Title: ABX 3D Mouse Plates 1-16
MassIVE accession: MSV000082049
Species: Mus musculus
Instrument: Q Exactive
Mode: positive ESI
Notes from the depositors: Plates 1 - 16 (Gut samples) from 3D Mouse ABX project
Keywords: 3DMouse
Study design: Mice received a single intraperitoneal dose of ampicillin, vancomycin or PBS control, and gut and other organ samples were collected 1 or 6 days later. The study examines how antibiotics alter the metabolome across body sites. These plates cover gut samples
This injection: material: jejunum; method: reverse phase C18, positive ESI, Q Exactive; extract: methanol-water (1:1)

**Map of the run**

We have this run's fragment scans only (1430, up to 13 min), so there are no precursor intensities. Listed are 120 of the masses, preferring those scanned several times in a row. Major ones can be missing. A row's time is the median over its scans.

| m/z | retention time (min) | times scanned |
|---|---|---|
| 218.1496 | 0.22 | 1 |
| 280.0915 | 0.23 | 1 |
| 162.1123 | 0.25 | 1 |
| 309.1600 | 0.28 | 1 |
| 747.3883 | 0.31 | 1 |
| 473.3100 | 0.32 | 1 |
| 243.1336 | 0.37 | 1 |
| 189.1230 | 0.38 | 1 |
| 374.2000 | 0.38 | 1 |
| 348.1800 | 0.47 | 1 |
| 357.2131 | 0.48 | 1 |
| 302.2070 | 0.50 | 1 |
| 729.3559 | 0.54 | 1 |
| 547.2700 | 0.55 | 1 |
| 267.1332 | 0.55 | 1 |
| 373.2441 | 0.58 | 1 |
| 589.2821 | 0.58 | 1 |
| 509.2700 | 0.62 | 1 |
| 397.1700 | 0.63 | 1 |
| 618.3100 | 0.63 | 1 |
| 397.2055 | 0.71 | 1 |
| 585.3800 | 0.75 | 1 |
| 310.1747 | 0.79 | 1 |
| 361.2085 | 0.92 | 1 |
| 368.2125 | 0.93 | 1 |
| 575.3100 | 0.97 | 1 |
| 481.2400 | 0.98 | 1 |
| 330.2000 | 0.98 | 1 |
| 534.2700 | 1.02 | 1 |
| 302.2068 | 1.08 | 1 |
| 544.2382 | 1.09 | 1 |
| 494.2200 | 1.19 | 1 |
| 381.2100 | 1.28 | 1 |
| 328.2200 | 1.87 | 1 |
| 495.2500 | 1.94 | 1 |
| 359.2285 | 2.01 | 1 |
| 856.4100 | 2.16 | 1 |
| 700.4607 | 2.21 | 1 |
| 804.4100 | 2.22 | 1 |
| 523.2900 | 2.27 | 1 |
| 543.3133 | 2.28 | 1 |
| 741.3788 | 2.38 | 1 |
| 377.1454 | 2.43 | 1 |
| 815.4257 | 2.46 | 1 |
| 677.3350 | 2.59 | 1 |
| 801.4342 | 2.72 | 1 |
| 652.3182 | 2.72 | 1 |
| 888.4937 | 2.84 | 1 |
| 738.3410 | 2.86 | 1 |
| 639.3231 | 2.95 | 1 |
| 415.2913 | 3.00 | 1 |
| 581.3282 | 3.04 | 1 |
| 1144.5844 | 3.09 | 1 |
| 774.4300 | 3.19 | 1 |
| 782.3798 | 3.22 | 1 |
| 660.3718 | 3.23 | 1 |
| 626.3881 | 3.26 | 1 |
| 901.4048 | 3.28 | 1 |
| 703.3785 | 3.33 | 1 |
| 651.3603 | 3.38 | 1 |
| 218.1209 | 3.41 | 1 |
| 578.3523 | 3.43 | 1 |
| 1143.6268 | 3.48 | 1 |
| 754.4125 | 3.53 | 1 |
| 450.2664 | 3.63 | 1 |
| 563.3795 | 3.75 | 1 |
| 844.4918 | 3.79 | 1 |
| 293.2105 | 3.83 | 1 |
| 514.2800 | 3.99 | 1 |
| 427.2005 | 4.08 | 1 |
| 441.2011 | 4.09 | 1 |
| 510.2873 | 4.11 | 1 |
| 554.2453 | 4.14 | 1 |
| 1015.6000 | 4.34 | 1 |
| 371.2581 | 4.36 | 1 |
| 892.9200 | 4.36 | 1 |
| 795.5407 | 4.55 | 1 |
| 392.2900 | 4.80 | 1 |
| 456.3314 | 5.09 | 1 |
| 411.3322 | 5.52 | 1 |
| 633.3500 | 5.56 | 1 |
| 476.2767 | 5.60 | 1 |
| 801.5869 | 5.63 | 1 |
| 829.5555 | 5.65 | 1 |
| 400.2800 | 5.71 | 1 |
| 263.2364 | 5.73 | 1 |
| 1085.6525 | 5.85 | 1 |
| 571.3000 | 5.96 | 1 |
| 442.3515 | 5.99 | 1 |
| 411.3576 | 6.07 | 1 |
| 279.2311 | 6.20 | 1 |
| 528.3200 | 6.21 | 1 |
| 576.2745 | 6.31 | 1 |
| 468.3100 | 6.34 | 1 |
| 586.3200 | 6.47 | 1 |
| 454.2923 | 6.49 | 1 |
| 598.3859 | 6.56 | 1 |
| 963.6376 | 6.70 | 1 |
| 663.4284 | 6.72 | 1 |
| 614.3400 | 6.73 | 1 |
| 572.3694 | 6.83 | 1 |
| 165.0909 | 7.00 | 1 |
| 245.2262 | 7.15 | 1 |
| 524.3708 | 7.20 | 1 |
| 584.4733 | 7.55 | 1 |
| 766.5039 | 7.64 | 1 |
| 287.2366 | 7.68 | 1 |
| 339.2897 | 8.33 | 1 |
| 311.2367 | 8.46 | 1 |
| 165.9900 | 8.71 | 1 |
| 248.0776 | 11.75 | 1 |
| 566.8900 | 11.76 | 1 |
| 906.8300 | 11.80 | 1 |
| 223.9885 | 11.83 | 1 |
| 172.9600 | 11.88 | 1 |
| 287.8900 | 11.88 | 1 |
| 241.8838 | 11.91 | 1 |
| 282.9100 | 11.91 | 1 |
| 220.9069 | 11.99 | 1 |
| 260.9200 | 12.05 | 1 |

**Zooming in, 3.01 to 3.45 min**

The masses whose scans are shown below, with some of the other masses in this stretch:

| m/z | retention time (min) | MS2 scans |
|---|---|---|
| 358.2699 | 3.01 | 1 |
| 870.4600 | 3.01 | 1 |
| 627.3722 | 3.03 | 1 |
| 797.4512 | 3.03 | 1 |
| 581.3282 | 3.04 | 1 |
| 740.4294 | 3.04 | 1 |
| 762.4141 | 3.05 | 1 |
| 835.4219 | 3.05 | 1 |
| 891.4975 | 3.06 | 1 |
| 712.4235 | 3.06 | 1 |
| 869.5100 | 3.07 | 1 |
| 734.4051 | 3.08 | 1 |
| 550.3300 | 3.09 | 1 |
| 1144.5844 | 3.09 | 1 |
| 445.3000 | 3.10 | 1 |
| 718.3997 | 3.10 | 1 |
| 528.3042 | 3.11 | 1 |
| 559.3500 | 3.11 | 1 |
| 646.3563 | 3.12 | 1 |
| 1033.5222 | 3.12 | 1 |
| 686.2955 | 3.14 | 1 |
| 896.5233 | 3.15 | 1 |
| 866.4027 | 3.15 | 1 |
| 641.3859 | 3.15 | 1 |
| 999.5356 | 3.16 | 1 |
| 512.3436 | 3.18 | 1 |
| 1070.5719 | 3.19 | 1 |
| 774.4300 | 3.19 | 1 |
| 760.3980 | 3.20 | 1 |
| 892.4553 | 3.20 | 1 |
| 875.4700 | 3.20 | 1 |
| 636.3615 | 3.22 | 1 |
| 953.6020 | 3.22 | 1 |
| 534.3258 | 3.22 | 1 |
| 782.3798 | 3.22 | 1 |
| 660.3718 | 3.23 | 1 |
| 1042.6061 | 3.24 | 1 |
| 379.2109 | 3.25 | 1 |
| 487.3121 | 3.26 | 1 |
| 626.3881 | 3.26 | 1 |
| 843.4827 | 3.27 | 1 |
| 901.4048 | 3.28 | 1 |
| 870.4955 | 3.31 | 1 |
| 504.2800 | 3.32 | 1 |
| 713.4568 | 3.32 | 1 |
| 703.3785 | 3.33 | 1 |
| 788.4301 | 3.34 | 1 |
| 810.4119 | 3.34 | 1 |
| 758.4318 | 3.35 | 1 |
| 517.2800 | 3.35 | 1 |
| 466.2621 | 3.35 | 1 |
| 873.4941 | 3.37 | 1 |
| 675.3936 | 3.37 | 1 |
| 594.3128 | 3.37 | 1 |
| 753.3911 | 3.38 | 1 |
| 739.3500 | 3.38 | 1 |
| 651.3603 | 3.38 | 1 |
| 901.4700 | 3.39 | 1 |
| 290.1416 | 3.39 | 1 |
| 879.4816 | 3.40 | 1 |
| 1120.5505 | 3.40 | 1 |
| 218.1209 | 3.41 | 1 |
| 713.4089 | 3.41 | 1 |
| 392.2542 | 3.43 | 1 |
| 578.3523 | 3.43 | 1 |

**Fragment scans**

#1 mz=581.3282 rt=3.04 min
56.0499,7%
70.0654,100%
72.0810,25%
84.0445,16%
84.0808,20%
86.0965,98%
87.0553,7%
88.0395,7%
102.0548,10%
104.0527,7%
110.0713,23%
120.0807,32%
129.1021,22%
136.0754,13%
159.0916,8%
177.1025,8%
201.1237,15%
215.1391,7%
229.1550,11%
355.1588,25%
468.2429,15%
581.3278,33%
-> Ion C25H46N6NaO8+, likely [M+Na]+ of C25H46N6O8; structure open. Another ion of the same compound would help confirm this. (p = 0.71).
Peak formulas, by exact mass: m/z 581.3278 precursor; m/z 468.2429 C19H35N5NaO7+ (loss of C6H11NO); m/z 355.1588 C13H24N4NaO6+; m/z 229.1550 C11H21N2O3+; m/z 215.1391 C10H19N2O3+; m/z 201.1237 C9H17N2O3+; m/z 177.1025 C10H13N2O+; m/z 159.0916 C10H11N2+; m/z 136.0754 C8H10NO+; m/z 120.0807 C8H10N+; m/z 110.0713 C5H8N3+; m/z 102.0548 C4H8NO2+; m/z 88.0395 C3H6NO2+; m/z 87.0553 C3H7N2O+; m/z 86.0965 C5H12N+; m/z 84.0808 C5H10N+; m/z 84.0445 C4H6NO+; m/z 72.0810 C4H10N+; m/z 70.0654 C4H8N+; m/z 56.0499 C3H6N+

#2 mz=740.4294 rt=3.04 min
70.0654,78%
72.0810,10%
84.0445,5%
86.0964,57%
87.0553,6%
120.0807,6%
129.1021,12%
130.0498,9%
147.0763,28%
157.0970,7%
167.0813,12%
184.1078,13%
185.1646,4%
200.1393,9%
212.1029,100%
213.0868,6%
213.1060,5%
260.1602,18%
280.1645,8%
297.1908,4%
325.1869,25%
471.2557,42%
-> By mass alone: 167.0813 C8H11N2O2+, 157.0970 C7H13N2O2+, 147.0763 C5H11N2O3+, 130.0498 C5H8NO3+, 120.0807 C8H10N+, 87.0553 C3H7N2O+, 86.0964 C5H12N+, 72.0810 C4H10N+, 70.0654 C4H8N+. Commonly read as 86.0964 (leucine or isoleucine immonium), 70.0654 (proline immonium), though other structures fit. No confident formula. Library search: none.

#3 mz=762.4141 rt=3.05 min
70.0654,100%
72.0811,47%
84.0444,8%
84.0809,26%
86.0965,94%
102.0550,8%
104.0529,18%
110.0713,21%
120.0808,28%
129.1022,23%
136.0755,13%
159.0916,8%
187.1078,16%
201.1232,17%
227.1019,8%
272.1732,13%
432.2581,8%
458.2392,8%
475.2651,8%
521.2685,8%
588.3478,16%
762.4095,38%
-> By mass alone: 159.0916 C10H11N2+, 136.0755 C8H10NO+, 120.0808 C8H10N+, 110.0713 C5H8N3+, 102.0550 C4H8NO2+, 86.0965 C5H12N+, 84.0809 C5H10N+, 84.0444 C4H6NO+, 72.0811 C4H10N+, 70.0654 C4H8N+. Commonly read as 120.0808 (phenylalanine immonium), 110.0713 (histidine immonium), 86.0965 (leucine or isoleucine immonium), though other structures fit. No confident formula. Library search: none.

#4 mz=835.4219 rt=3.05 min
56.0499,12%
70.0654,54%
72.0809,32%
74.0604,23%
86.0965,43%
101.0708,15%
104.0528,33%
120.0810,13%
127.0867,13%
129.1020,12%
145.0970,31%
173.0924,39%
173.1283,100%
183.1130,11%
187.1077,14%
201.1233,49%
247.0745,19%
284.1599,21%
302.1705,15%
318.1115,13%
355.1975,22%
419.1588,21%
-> Best ion formula, uncertain: C35H63N8O13S+. (p = 0.57).
Candidates for C35H62N8O13S [M+H]+, with the chance of each: CSCCC(NC(=O)C(C)NC(=O)C(NC(=O)C(NC(=O)C(N)C(C)O)C(C)C)C(C)O)C(=O)NC(CC(=O)O)C(=O)NC(C(=O)NC(C(=O)O)C(C)C)C(C)C (in silico) 13%; other 87%
Peak formulas, by exact mass: m/z 302.1705 C13H24N3O5+; m/z 284.1599 C13H22N3O4+; m/z 201.1233 C9H17N2O3+; m/z 187.1077 C8H15N2O3+; m/z 173.1283 C8H17N2O2+; m/z 173.0924 C7H13N2O3+; m/z 145.0970 C6H13N2O2+; m/z 127.0867 C6H11N2O+; m/z 120.0810 C8H10N+; m/z 104.0528 C4H10NS+; m/z 101.0708 C4H9N2O+; m/z 86.0965 C5H12N+; m/z 74.0604 C3H8NO+; m/z 72.0809 C4H10N+; m/z 70.0654 C4H8N+; m/z 56.0499 C3H6N+

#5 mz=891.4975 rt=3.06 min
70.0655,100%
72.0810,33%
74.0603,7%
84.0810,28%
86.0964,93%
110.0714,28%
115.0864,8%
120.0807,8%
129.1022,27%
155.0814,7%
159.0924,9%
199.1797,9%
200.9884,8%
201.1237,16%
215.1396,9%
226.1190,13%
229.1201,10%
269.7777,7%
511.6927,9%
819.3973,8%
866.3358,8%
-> By mass alone: 155.0814 C7H11N2O2+, 120.0807 C8H10N+, 115.0864 C5H11N2O+, 110.0714 C5H8N3+, 86.0964 C5H12N+, 84.0810 C5H10N+, 74.0603 C3H8NO+, 72.0810 C4H10N+, 70.0655 C4H8N+. Commonly read as 110.0714 (histidine immonium), 86.0964 (leucine or isoleucine immonium), 84.0810 (lysine or pipecolate immonium), though other structures fit. No confident formula. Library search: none.

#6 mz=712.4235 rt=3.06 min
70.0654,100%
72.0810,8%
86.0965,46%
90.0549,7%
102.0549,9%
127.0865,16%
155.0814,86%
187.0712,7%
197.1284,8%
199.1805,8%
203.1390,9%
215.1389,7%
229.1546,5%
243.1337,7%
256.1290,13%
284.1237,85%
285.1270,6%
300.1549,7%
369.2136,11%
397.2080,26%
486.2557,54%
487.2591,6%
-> Ion C33H58N7O10+, likely [M+H]+ of C33H57N7O10; structure open. (p = 0.86).
Peak formulas, by exact mass: m/z 486.2557 C21H36N5O8+; m/z 369.2136 C17H29N4O5+; m/z 300.1549 C13H22N3O5+; m/z 284.1237 C12H18N3O5+; m/z 256.1290 C11H18N3O4+; m/z 243.1337 C11H19N2O4+; m/z 229.1546 C11H21N2O3+; m/z 215.1389 C10H19N2O3+; m/z 203.1390 C9H19N2O3+; m/z 199.1805 C11H23N2O+; m/z 197.1284 C10H17N2O2+; m/z 187.0712 C7H11N2O4+; m/z 155.0814 C7H11N2O2+; m/z 127.0865 C6H11N2O+; m/z 102.0549 C4H8NO2+; m/z 90.0549 C3H8NO2+; m/z 86.0965 C5H12N+; m/z 72.0810 C4H10N+; m/z 70.0654 C4H8N+

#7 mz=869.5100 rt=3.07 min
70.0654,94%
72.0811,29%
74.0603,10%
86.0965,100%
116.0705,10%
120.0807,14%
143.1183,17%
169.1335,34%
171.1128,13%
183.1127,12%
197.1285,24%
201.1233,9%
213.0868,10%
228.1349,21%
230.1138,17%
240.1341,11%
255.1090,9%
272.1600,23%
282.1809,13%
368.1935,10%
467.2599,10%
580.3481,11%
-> By mass alone: 171.1128 C8H15N2O2+, 169.1335 C9H17N2O+, 143.1183 C7H15N2O+, 120.0807 C8H10N+, 116.0705 C5H10NO2+, 86.0965 C5H12N+, 74.0603 C3H8NO+, 72.0811 C4H10N+, 70.0654 C4H8N+. Commonly read as 86.0965 (leucine or isoleucine immonium), 70.0654 (proline immonium), though other structures fit. No confident formula. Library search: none.

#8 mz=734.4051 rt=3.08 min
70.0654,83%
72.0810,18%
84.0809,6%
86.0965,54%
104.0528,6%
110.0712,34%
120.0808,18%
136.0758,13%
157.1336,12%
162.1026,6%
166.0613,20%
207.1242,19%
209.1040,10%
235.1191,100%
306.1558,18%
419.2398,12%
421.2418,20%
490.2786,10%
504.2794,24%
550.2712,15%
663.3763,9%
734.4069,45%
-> Comes out with scan 6, and the two masses fit one molecule, C33H57N7O10, as [M+H]+ there and [M+Na]+ here. That would make the ion C33H57N7NaO10+.
Peak formulas, by exact mass: m/z 734.4069 precursor; m/z 235.1191 C11H15N4O2+; m/z 207.1242 C10H15N4O+; m/z 166.0613 C7H8N3O2+; m/z 162.1026 C9H12N3+; m/z 157.1336 C8H17N2O+; m/z 136.0758 C8H10NO+; m/z 120.0808 C8H10N+; m/z 110.0712 C5H8N3+; m/z 86.0965 C5H12N+; m/z 84.0809 C5H10N+; m/z 72.0810 C4H10N+; m/z 70.0654 C4H8N+

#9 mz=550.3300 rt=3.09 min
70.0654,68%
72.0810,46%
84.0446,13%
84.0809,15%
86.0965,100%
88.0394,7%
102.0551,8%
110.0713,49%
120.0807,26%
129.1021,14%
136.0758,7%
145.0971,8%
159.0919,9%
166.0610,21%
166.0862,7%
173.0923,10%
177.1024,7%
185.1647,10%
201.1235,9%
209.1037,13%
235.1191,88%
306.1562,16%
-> By mass alone: 173.0923 C7H13N2O3+, 159.0919 C10H11N2+, 145.0971 C6H13N2O2+, 136.0758 C8H10NO+, 120.0807 C8H10N+, 110.0713 C5H8N3+, 102.0551 C4H8NO2+, 88.0394 C3H6NO2+, 86.0965 C5H12N+, 84.0809 C5H10N+, 84.0446 C4H6NO+, 72.0810 C4H10N+, 70.0654 C4H8N+. Commonly read as 120.0807 (phenylalanine immonium), 110.0713 (histidine immonium), 86.0965 (leucine or isoleucine immonium), though other structures fit. No confident formula. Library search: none.

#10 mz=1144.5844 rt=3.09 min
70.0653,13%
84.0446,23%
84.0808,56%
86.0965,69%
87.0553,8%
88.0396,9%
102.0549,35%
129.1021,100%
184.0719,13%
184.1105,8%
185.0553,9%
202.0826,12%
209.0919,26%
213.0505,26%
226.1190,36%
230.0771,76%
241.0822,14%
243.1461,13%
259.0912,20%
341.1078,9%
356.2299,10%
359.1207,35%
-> Best ion formula, uncertain: C48H82N13O19+. (p = 0.71).
Peak formulas, by exact mass: m/z 259.0912 C8H13N5O5+•; m/z 230.0771 C8H12N3O5+; m/z 226.1190 C10H16N3O3+; m/z 213.0505 C8H9N2O5+; m/z 209.0919 C10H13N2O3+; m/z 185.0553 C7H9N2O4+; m/z 184.0719 C7H10N3O3+; m/z 102.0549 C4H8NO2+; m/z 88.0396 C3H6NO2+; m/z 87.0553 C3H7N2O+; m/z 86.0965 C5H12N+; m/z 84.0808 C5H10N+; m/z 84.0446 C4H6NO+; m/z 70.0653 C4H8N+

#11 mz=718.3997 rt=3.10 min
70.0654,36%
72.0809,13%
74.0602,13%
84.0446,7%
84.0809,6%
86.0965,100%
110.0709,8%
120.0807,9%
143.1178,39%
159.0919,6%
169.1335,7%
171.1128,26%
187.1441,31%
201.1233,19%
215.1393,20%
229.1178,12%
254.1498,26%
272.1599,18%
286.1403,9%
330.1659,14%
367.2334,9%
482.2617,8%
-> Best ion formula, uncertain: C31H56N7O12+. (p = 0.58).
Peak formulas, by exact mass: m/z 272.1599 C12H22N3O4+; m/z 254.1498 C12H20N3O3+; m/z 229.1178 C10H17N2O4+; m/z 215.1393 C10H19N2O3+; m/z 201.1233 C9H17N2O3+; m/z 187.1441 C9H19N2O2+; m/z 171.1128 C8H15N2O2+; m/z 169.1335 C9H17N2O+; m/z 159.0919 C10H11N2+; m/z 143.1178 C7H15N2O+; m/z 120.0807 C8H10N+; m/z 110.0709 C5H8N3+; m/z 86.0965 C5H12N+; m/z 84.0809 C5H10N+; m/z 84.0446 C4H6NO+; m/z 74.0602 C3H8NO+; m/z 72.0809 C4H10N+; m/z 70.0654 C4H8N+

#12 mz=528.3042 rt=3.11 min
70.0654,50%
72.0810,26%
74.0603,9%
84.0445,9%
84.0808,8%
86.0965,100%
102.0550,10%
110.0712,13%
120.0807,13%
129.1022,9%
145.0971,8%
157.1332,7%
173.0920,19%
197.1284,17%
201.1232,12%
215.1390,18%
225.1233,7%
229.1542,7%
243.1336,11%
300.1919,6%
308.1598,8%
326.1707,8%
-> Ion C24H42N5O8+, likely [M+H]+ of C24H41N5O8; structure open. (p = 0.81). Likely class: Polypeptides. A better scan would help confirm this.
Peak formulas, by exact mass: m/z 326.1707 C15H24N3O5+; m/z 308.1598 C15H22N3O4+; m/z 300.1919 C14H26N3O4+; m/z 243.1336 C11H19N2O4+; m/z 229.1542 C11H21N2O3+; m/z 225.1233 C11H17N2O3+; m/z 215.1390 C10H19N2O3+; m/z 201.1232 C9H17N2O3+; m/z 197.1284 C10H17N2O2+; m/z 173.0920 C7H13N2O3+; m/z 157.1332 C8H17N2O+; m/z 145.0971 C6H13N2O2+; m/z 120.0807 C8H10N+; m/z 110.0712 C5H8N3+; m/z 102.0550 C4H8NO2+; m/z 86.0965 C5H12N+; m/z 84.0808 C5H10N+; m/z 84.0445 C4H6NO+; m/z 74.0603 C3H8NO+; m/z 72.0810 C4H10N+; m/z 70.0654 C4H8N+

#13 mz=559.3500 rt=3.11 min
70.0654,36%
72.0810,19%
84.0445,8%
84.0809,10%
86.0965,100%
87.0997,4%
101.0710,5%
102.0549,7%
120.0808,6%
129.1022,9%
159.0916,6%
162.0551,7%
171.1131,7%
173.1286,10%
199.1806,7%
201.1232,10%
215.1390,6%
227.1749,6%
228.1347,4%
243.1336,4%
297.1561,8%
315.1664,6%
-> By mass alone: 173.1286 C8H17N2O2+, 171.1131 C8H15N2O2+, 159.0916 C10H11N2+, 120.0808 C8H10N+, 102.0549 C4H8NO2+, 101.0710 C4H9N2O+, 86.0965 C5H12N+, 84.0809 C5H10N+, 84.0445 C4H6NO+, 72.0810 C4H10N+, 70.0654 C4H8N+. Commonly read as 86.0965 (leucine or isoleucine immonium), 70.0654 (proline immonium), though other structures fit. Ranked ion formulas (unconfirmed): C28H52N2O7P+, score 0.20. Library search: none.

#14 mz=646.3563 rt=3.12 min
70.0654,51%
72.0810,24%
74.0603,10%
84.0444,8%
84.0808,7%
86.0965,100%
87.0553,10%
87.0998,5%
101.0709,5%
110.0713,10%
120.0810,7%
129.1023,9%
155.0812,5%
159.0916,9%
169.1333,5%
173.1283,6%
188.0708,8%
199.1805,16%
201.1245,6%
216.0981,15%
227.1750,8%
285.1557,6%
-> Best ion formula, uncertain: C31H48N7O8+. Another ion of the same compound would help confirm this. (p = 0.56).
Peak formulas, by exact mass: m/z 285.1557 C12H21N4O4+; m/z 227.1750 C12H23N2O2+; m/z 216.0981 C8H14N3O4+; m/z 199.1805 C11H23N2O+; m/z 188.0708 C11H10NO2+; m/z 173.1283 C8H17N2O2+; m/z 169.1333 C9H17N2O+; m/z 159.0916 C10H11N2+; m/z 155.0812 C7H11N2O2+; m/z 120.0810 C8H10N+; m/z 110.0713 C5H8N3+; m/z 101.0709 C4H9N2O+; m/z 87.0553 C3H7N2O+; m/z 86.0965 C5H12N+; m/z 84.0808 C5H10N+; m/z 84.0444 C4H6NO+; m/z 74.0603 C3H8NO+; m/z 72.0810 C4H10N+; m/z 70.0654 C4H8N+

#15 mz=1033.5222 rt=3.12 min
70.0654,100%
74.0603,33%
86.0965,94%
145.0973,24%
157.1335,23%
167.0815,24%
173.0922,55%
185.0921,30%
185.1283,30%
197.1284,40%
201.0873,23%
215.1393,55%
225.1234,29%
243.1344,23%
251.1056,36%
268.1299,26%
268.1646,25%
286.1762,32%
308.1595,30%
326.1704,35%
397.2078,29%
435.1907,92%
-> By mass alone: 173.0922 C7H13N2O3+, 167.0815 C8H11N2O2+, 157.1335 C8H17N2O+, 145.0973 C6H13N2O2+, 86.0965 C5H12N+, 74.0603 C3H8NO+, 70.0654 C4H8N+. Commonly read as 86.0965 (leucine or isoleucine immonium), 70.0654 (proline immonium), though other structures fit. No confident formula. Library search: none.

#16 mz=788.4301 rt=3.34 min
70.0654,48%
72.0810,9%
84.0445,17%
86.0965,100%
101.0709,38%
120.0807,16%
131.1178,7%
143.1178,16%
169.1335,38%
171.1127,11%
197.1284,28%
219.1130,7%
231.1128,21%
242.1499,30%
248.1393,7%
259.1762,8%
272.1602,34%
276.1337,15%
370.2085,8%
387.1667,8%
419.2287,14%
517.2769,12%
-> Ion C37H58N9O10+, likely [M+H]+ of C37H57N9O10; structure open. (p = 0.80). Likely class: Polypeptides.
Peak formulas, by exact mass: m/z 276.1337 C14H18N3O3+; m/z 272.1602 C12H22N3O4+; m/z 259.1762 C11H23N4O3+; m/z 248.1393 C13H18N3O2+; m/z 242.1499 C11H20N3O3+; m/z 231.1128 C13H15N2O2+; m/z 219.1130 C12H15N2O2+; m/z 197.1284 C10H17N2O2+; m/z 171.1127 C8H15N2O2+; m/z 169.1335 C9H17N2O+; m/z 143.1178 C7H15N2O+; m/z 131.1178 C6H15N2O+; m/z 120.0807 C8H10N+; m/z 101.0709 C4H9N2O+; m/z 86.0965 C5H12N+; m/z 84.0445 C4H6NO+; m/z 72.0810 C4H10N+; m/z 70.0654 C4H8N+

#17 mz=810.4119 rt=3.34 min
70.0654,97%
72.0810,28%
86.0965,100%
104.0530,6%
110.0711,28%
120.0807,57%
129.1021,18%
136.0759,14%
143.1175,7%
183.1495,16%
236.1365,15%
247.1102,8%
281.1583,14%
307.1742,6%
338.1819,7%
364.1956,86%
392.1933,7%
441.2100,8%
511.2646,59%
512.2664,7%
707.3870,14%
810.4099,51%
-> Elutes with scan 16, and together they fit one molecule, C37H57N9O10, as [M+H]+ there and [M+Na]+ here. The ion is then C37H57N9NaO10+.
Peak formulas, by exact mass: m/z 810.4099 precursor; m/z 183.1495 C10H19N2O+; m/z 143.1175 C7H15N2O+; m/z 136.0759 C8H10NO+; m/z 120.0807 C8H10N+; m/z 110.0711 C5H8N3+; m/z 86.0965 C5H12N+; m/z 72.0810 C4H10N+; m/z 70.0654 C4H8N+

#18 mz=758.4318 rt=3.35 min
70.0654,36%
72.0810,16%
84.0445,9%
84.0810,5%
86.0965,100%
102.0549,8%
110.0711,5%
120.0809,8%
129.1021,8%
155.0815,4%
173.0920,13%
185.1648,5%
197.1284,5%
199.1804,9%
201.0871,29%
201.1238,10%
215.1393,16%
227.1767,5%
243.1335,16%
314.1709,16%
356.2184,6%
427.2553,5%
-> By mass alone: 173.0920 C7H13N2O3+, 120.0809 C8H10N+, 102.0549 C4H8NO2+, 86.0965 C5H12N+, 84.0445 C4H6NO+, 72.0810 C4H10N+, 70.0654 C4H8N+. Commonly read as 86.0965 (leucine or isoleucine immonium), 70.0654 (proline immonium), though other structures fit. No confident formula. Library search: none.

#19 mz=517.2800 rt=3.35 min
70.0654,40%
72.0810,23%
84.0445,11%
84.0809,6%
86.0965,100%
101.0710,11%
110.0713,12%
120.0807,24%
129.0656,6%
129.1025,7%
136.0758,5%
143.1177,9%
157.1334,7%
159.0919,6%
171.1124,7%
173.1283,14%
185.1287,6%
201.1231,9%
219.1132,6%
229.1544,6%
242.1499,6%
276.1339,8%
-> Best ion formula, uncertain: C22H41N6O6S+. The call may need more than this one scan. (p = 0.71).
Candidates for C22H40N6O6S [M+H]+, with the chance of each: CSCCC(NC(=O)C(C)N)C(=O)NC(C)C(=O)N1CCCC1C(=O)NC(CCCCN)C(=O)O (in silico) 13%; other 87%
Peak formulas, by exact mass: m/z 276.1339 C14H18N3O3+; m/z 242.1499 C11H20N3O3+; m/z 229.1544 C11H21N2O3+; m/z 219.1132 C12H15N2O2+; m/z 201.1231 C9H17N2O3+; m/z 185.1287 C9H17N2O2+; m/z 173.1283 C8H17N2O2+; m/z 171.1124 C8H15N2O2+; m/z 159.0919 C10H11N2+; m/z 157.1334 C8H17N2O+; m/z 143.1177 C7H15N2O+; m/z 136.0758 C8H10NO+; m/z 129.0656 C5H9N2O2+; m/z 120.0807 C8H10N+; m/z 110.0713 C5H8N3+; m/z 101.0710 C4H9N2O+; m/z 86.0965 C5H12N+; m/z 84.0809 C5H10N+; m/z 84.0445 C4H6NO+; m/z 72.0810 C4H10N+; m/z 70.0654 C4H8N+

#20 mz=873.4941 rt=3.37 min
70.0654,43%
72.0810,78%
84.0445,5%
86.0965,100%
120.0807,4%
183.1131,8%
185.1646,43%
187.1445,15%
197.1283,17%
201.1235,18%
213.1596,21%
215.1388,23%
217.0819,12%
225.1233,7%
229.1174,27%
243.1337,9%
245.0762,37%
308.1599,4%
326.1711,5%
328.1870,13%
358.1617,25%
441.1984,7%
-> Best ion formula, uncertain: C39H69N8O14+. (p = 0.62).
Peak formulas, by exact mass: m/z 308.1599 C15H22N3O4+; m/z 245.0762 C9H13N2O6+; m/z 243.1337 C11H19N2O4+; m/z 229.1174 C10H17N2O4+; m/z 225.1233 C11H17N2O3+; m/z 217.0819 C8H13N2O5+; m/z 215.1388 C10H19N2O3+; m/z 213.1596 C11H21N2O2+; m/z 201.1235 C9H17N2O3+; m/z 197.1283 C10H17N2O2+; m/z 187.1445 C9H19N2O2+; m/z 185.1646 C10H21N2O+; m/z 183.1131 C9H15N2O2+; m/z 120.0807 C8H10N+; m/z 86.0965 C5H12N+; m/z 84.0445 C4H6NO+; m/z 72.0810 C4H10N+; m/z 70.0654 C4H8N+

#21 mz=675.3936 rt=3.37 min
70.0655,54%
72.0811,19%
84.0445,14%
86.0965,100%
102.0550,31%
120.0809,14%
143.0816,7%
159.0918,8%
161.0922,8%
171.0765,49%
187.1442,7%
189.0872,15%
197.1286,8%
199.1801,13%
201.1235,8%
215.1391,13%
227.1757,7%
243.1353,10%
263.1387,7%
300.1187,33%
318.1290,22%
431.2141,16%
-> Ion C30H55N6O11+, likely [M+H]+ of C30H54N6O11; structure open. (p = 0.81). Likely class: Carboxylic acids and derivatives. A better scan would help confirm this.
Peak formulas, by exact mass: m/z 431.2141 C18H31N4O8+; m/z 300.1187 C12H18N3O6+; m/z 263.1387 C14H19N2O3+; m/z 243.1353 C12H15N6+; m/z 227.1757 C12H23N2O2+; m/z 215.1391 C10H19N2O3+; m/z 201.1235 C9H17N2O3+; m/z 199.1801 C11H23N2O+; m/z 197.1286 C10H17N2O2+; m/z 189.0872 C7H13N2O4+; m/z 187.1442 C9H19N2O2+; m/z 171.0765 C7H11N2O3+; m/z 161.0922 C6H13N2O3+; m/z 159.0918 C10H11N2+; m/z 143.0816 C6H11N2O2+; m/z 120.0809 C8H10N+; m/z 102.0550 C4H8NO2+; m/z 86.0965 C5H12N+; m/z 84.0445 C4H6NO+; m/z 72.0811 C4H10N+; m/z 70.0655 C4H8N+

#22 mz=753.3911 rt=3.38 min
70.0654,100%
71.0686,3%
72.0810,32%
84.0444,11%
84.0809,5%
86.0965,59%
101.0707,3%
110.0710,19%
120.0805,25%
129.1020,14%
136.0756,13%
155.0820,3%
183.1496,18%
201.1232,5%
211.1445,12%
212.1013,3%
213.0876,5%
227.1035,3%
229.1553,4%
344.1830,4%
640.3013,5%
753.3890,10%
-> Ion C35H54N8NaO9+, likely [M+Na]+ of C35H54N8O9; structure open. Another ion of the same compound would help confirm this. (p = 0.75).
Peak formulas, by exact mass: m/z 753.3890 precursor; m/z 211.1445 C11H19N2O2+; m/z 201.1232 C9H17N2O3+; m/z 183.1496 C10H19N2O+; m/z 136.0756 C8H10NO+; m/z 120.0805 C8H10N+; m/z 110.0710 C5H8N3+; m/z 86.0965 C5H12N+; m/z 84.0809 C5H10N+; m/z 84.0444 C4H6NO+; m/z 72.0810 C4H10N+; m/z 70.0654 C4H8N+

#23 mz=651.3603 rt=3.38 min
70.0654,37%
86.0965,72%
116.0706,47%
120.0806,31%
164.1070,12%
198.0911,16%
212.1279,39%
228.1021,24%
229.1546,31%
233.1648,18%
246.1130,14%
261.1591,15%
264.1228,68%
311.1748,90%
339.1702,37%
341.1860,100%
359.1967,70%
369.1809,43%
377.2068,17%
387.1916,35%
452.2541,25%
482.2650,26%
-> Best ion formula, uncertain: C32H51N4O10+. (p = 0.64).
Peak formulas, by exact mass: m/z 482.2650 C29H38O6+•; m/z 452.2541 C28H36O5+•; m/z 387.1916 C21H27N2O5+; m/z 377.2068 C20H29N2O5+; m/z 369.1809 C21H25N2O4+; m/z 359.1967 C20H27N2O4+; m/z 341.1860 C20H25N2O3+; m/z 339.1702 C20H23N2O3+; m/z 311.1748 C19H23N2O2+; m/z 264.1228 C14H18NO4+; m/z 261.1591 C15H21N2O2+; m/z 246.1130 C14H16NO3+; m/z 233.1648 C14H21N2O+; m/z 229.1546 C11H21N2O3+; m/z 228.1021 C14H14NO2+; m/z 212.1279 C11H18NO3+; m/z 198.0911 C13H12NO+; m/z 164.1070 C10H14NO+; m/z 120.0806 C8H10N+; m/z 116.0706 C5H10NO2+; m/z 86.0965 C5H12N+; m/z 70.0654 C4H8N+

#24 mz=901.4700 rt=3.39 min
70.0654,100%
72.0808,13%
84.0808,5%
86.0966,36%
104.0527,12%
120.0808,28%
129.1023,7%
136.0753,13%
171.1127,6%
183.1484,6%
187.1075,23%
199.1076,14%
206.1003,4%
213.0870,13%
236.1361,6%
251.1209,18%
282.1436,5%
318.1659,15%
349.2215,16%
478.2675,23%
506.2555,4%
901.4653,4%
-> By mass alone: 171.1127 C8H15N2O2+, 120.0808 C8H10N+, 86.0966 C5H12N+, 84.0808 C5H10N+, 72.0808 C4H10N+, 70.0654 C4H8N+. Commonly read as 120.0808 (phenylalanine immonium), 86.0966 (leucine or isoleucine immonium), 70.0654 (proline immonium), though other structures fit. No confident formula. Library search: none.

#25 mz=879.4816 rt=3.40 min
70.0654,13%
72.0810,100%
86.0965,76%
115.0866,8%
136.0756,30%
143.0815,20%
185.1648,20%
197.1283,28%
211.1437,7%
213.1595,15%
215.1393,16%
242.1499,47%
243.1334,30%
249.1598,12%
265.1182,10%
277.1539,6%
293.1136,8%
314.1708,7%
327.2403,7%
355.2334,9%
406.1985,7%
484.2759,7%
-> Best ion formula, uncertain: C41H67N8O13+. (p = 0.59).
Peak formulas, by exact mass: m/z 314.1708 C14H24N3O5+; m/z 277.1539 C15H21N2O3+; m/z 265.1182 C13H17N2O4+; m/z 249.1598 C14H21N2O2+; m/z 243.1334 C11H19N2O4+; m/z 242.1499 C11H20N3O3+; m/z 215.1393 C10H19N2O3+; m/z 213.1595 C11H21N2O2+; m/z 211.1437 C11H19N2O2+; m/z 197.1283 C10H17N2O2+; m/z 185.1648 C10H21N2O+; m/z 143.0815 C6H11N2O2+; m/z 136.0756 C8H10NO+; m/z 115.0866 C5H11N2O+; m/z 86.0965 C5H12N+; m/z 72.0810 C4H10N+; m/z 70.0654 C4H8N+

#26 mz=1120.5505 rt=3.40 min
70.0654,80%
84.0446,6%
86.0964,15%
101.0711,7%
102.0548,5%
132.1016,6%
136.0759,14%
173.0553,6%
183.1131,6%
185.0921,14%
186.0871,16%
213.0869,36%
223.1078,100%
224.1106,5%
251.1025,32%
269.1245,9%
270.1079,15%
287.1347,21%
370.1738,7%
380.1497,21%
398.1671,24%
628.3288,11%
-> By mass alone: 173.0553 C6H9N2O4+, 136.0759 C8H10NO+, 102.0548 C4H8NO2+, 101.0711 C4H9N2O+, 86.0964 C5H12N+, 84.0446 C4H6NO+, 70.0654 C4H8N+. Commonly read as 86.0964 (leucine or isoleucine immonium), 70.0654 (proline immonium), though other structures fit. No confident formula. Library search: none.

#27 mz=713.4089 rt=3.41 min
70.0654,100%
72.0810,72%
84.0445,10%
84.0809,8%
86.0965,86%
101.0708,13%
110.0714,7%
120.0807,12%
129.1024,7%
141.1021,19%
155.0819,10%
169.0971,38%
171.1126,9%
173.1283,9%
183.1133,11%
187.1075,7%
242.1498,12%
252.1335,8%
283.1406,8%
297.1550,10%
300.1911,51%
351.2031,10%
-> By mass alone: 173.1283 C8H17N2O2+, 171.1126 C8H15N2O2+, 169.0971 C8H13N2O2+, 155.0819 C7H11N2O2+, 141.1021 C7H13N2O+, 120.0807 C8H10N+, 110.0714 C5H8N3+, 101.0708 C4H9N2O+, 86.0965 C5H12N+, 84.0809 C5H10N+, 84.0445 C4H6NO+, 72.0810 C4H10N+, 70.0654 C4H8N+. Commonly read as 86.0965 (leucine or isoleucine immonium), 70.0654 (proline immonium), though other structures fit. No confident formula. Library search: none.

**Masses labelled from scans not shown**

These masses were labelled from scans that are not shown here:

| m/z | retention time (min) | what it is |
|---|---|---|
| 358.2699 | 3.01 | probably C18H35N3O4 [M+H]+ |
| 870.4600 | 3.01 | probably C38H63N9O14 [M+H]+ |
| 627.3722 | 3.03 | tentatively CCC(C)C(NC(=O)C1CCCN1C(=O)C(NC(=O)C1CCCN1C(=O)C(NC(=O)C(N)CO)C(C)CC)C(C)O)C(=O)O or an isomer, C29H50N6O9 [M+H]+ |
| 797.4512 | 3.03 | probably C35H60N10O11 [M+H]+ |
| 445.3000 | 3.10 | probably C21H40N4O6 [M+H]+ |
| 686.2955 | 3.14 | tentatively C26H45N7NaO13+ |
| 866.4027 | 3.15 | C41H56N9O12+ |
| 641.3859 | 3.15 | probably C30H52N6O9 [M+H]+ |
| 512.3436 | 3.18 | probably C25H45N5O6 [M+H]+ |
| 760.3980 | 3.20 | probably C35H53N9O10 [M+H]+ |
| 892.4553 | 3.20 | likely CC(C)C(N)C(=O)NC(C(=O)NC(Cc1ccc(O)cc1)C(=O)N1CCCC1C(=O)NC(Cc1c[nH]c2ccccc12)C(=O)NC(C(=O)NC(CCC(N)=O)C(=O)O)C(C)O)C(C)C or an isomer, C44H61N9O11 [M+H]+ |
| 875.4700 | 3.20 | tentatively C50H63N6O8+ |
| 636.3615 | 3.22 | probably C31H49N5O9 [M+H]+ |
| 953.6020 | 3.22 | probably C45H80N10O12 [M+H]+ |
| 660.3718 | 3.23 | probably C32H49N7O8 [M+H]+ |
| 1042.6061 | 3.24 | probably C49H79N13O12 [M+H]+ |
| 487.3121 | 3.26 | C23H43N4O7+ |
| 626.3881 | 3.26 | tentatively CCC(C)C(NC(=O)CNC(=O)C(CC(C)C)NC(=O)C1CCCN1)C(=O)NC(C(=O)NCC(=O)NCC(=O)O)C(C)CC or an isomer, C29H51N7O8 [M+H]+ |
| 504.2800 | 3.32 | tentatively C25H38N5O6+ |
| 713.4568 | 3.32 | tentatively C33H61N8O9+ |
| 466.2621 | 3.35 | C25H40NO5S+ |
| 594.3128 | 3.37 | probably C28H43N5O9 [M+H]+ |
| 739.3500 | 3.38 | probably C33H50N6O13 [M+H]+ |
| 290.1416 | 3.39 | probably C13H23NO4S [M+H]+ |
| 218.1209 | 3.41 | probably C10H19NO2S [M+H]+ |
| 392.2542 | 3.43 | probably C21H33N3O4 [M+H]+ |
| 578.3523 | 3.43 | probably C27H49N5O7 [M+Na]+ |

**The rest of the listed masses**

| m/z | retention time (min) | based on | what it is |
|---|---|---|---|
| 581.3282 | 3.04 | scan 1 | probably C25H46N6O8 [M+Na]+ |
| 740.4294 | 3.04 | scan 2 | unknown |
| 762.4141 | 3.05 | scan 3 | unknown |
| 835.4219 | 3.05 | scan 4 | tentatively C35H63N8O13S+ |
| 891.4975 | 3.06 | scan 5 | unknown |
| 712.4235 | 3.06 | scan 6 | probably C33H57N7O10 [M+H]+ |
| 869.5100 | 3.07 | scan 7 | unknown |
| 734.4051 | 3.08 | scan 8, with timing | probably [M+Na]+ of the molecule that gives 712.4235 (C33H57N7O10) |
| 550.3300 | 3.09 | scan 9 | unknown |
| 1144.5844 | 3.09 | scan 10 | tentatively C48H82N13O19+ |
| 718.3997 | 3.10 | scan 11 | tentatively C31H56N7O12+ |
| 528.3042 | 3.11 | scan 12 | probably C24H41N5O8 [M+H]+ |
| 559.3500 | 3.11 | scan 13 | unknown |
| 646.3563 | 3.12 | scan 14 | tentatively C31H48N7O8+ |
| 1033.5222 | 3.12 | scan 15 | unknown |
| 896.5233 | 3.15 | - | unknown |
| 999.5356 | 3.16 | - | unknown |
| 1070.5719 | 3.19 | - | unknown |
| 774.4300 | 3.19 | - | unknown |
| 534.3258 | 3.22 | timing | probably [M+Na]+ of the molecule that gives 512.3436 (C25H45N5O6) |
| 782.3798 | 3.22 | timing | probably [M+Na]+ of the molecule that gives 760.3980 (C35H53N9O10) |
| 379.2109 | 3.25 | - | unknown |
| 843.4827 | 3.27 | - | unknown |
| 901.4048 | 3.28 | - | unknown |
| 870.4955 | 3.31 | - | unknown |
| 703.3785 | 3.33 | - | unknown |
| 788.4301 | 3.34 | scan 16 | probably C37H57N9O10 [M+H]+ |
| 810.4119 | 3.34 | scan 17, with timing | probably [M+Na]+ of the molecule that gives 788.4301 (C37H57N9O10) |
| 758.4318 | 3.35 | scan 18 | unknown |
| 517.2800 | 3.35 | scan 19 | tentatively C22H41N6O6S+ |
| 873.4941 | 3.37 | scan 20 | tentatively C39H69N8O14+ |
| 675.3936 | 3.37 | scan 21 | probably C30H54N6O11 [M+H]+ |
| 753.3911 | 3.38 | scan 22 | probably C35H54N8O9 [M+Na]+ |
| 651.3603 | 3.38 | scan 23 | tentatively C32H51N4O10+ |
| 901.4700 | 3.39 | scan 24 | unknown |
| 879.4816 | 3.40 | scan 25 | tentatively C41H67N8O13+ |
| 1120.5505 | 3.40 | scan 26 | unknown |
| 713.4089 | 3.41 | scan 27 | unknown |

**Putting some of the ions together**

- At 3.06 min, 2 masses probably come from one molecule, C33H57N7O10: 712.4235 [M+H]+ and 734.4051 [M+Na]+.
- At 3.18 min, 2 masses probably come from one molecule, C25H45N5O6: 512.3436 [M+H]+ and 534.3258 [M+Na]+.
- At 3.20 min, 2 masses probably come from one molecule, C35H53N9O10: 760.3980 [M+H]+ and 782.3798 [M+Na]+.
- At 3.34 min, 2 masses probably come from one molecule, C37H57N9O10: 788.4301 [M+H]+ and 810.4119 [M+Na]+.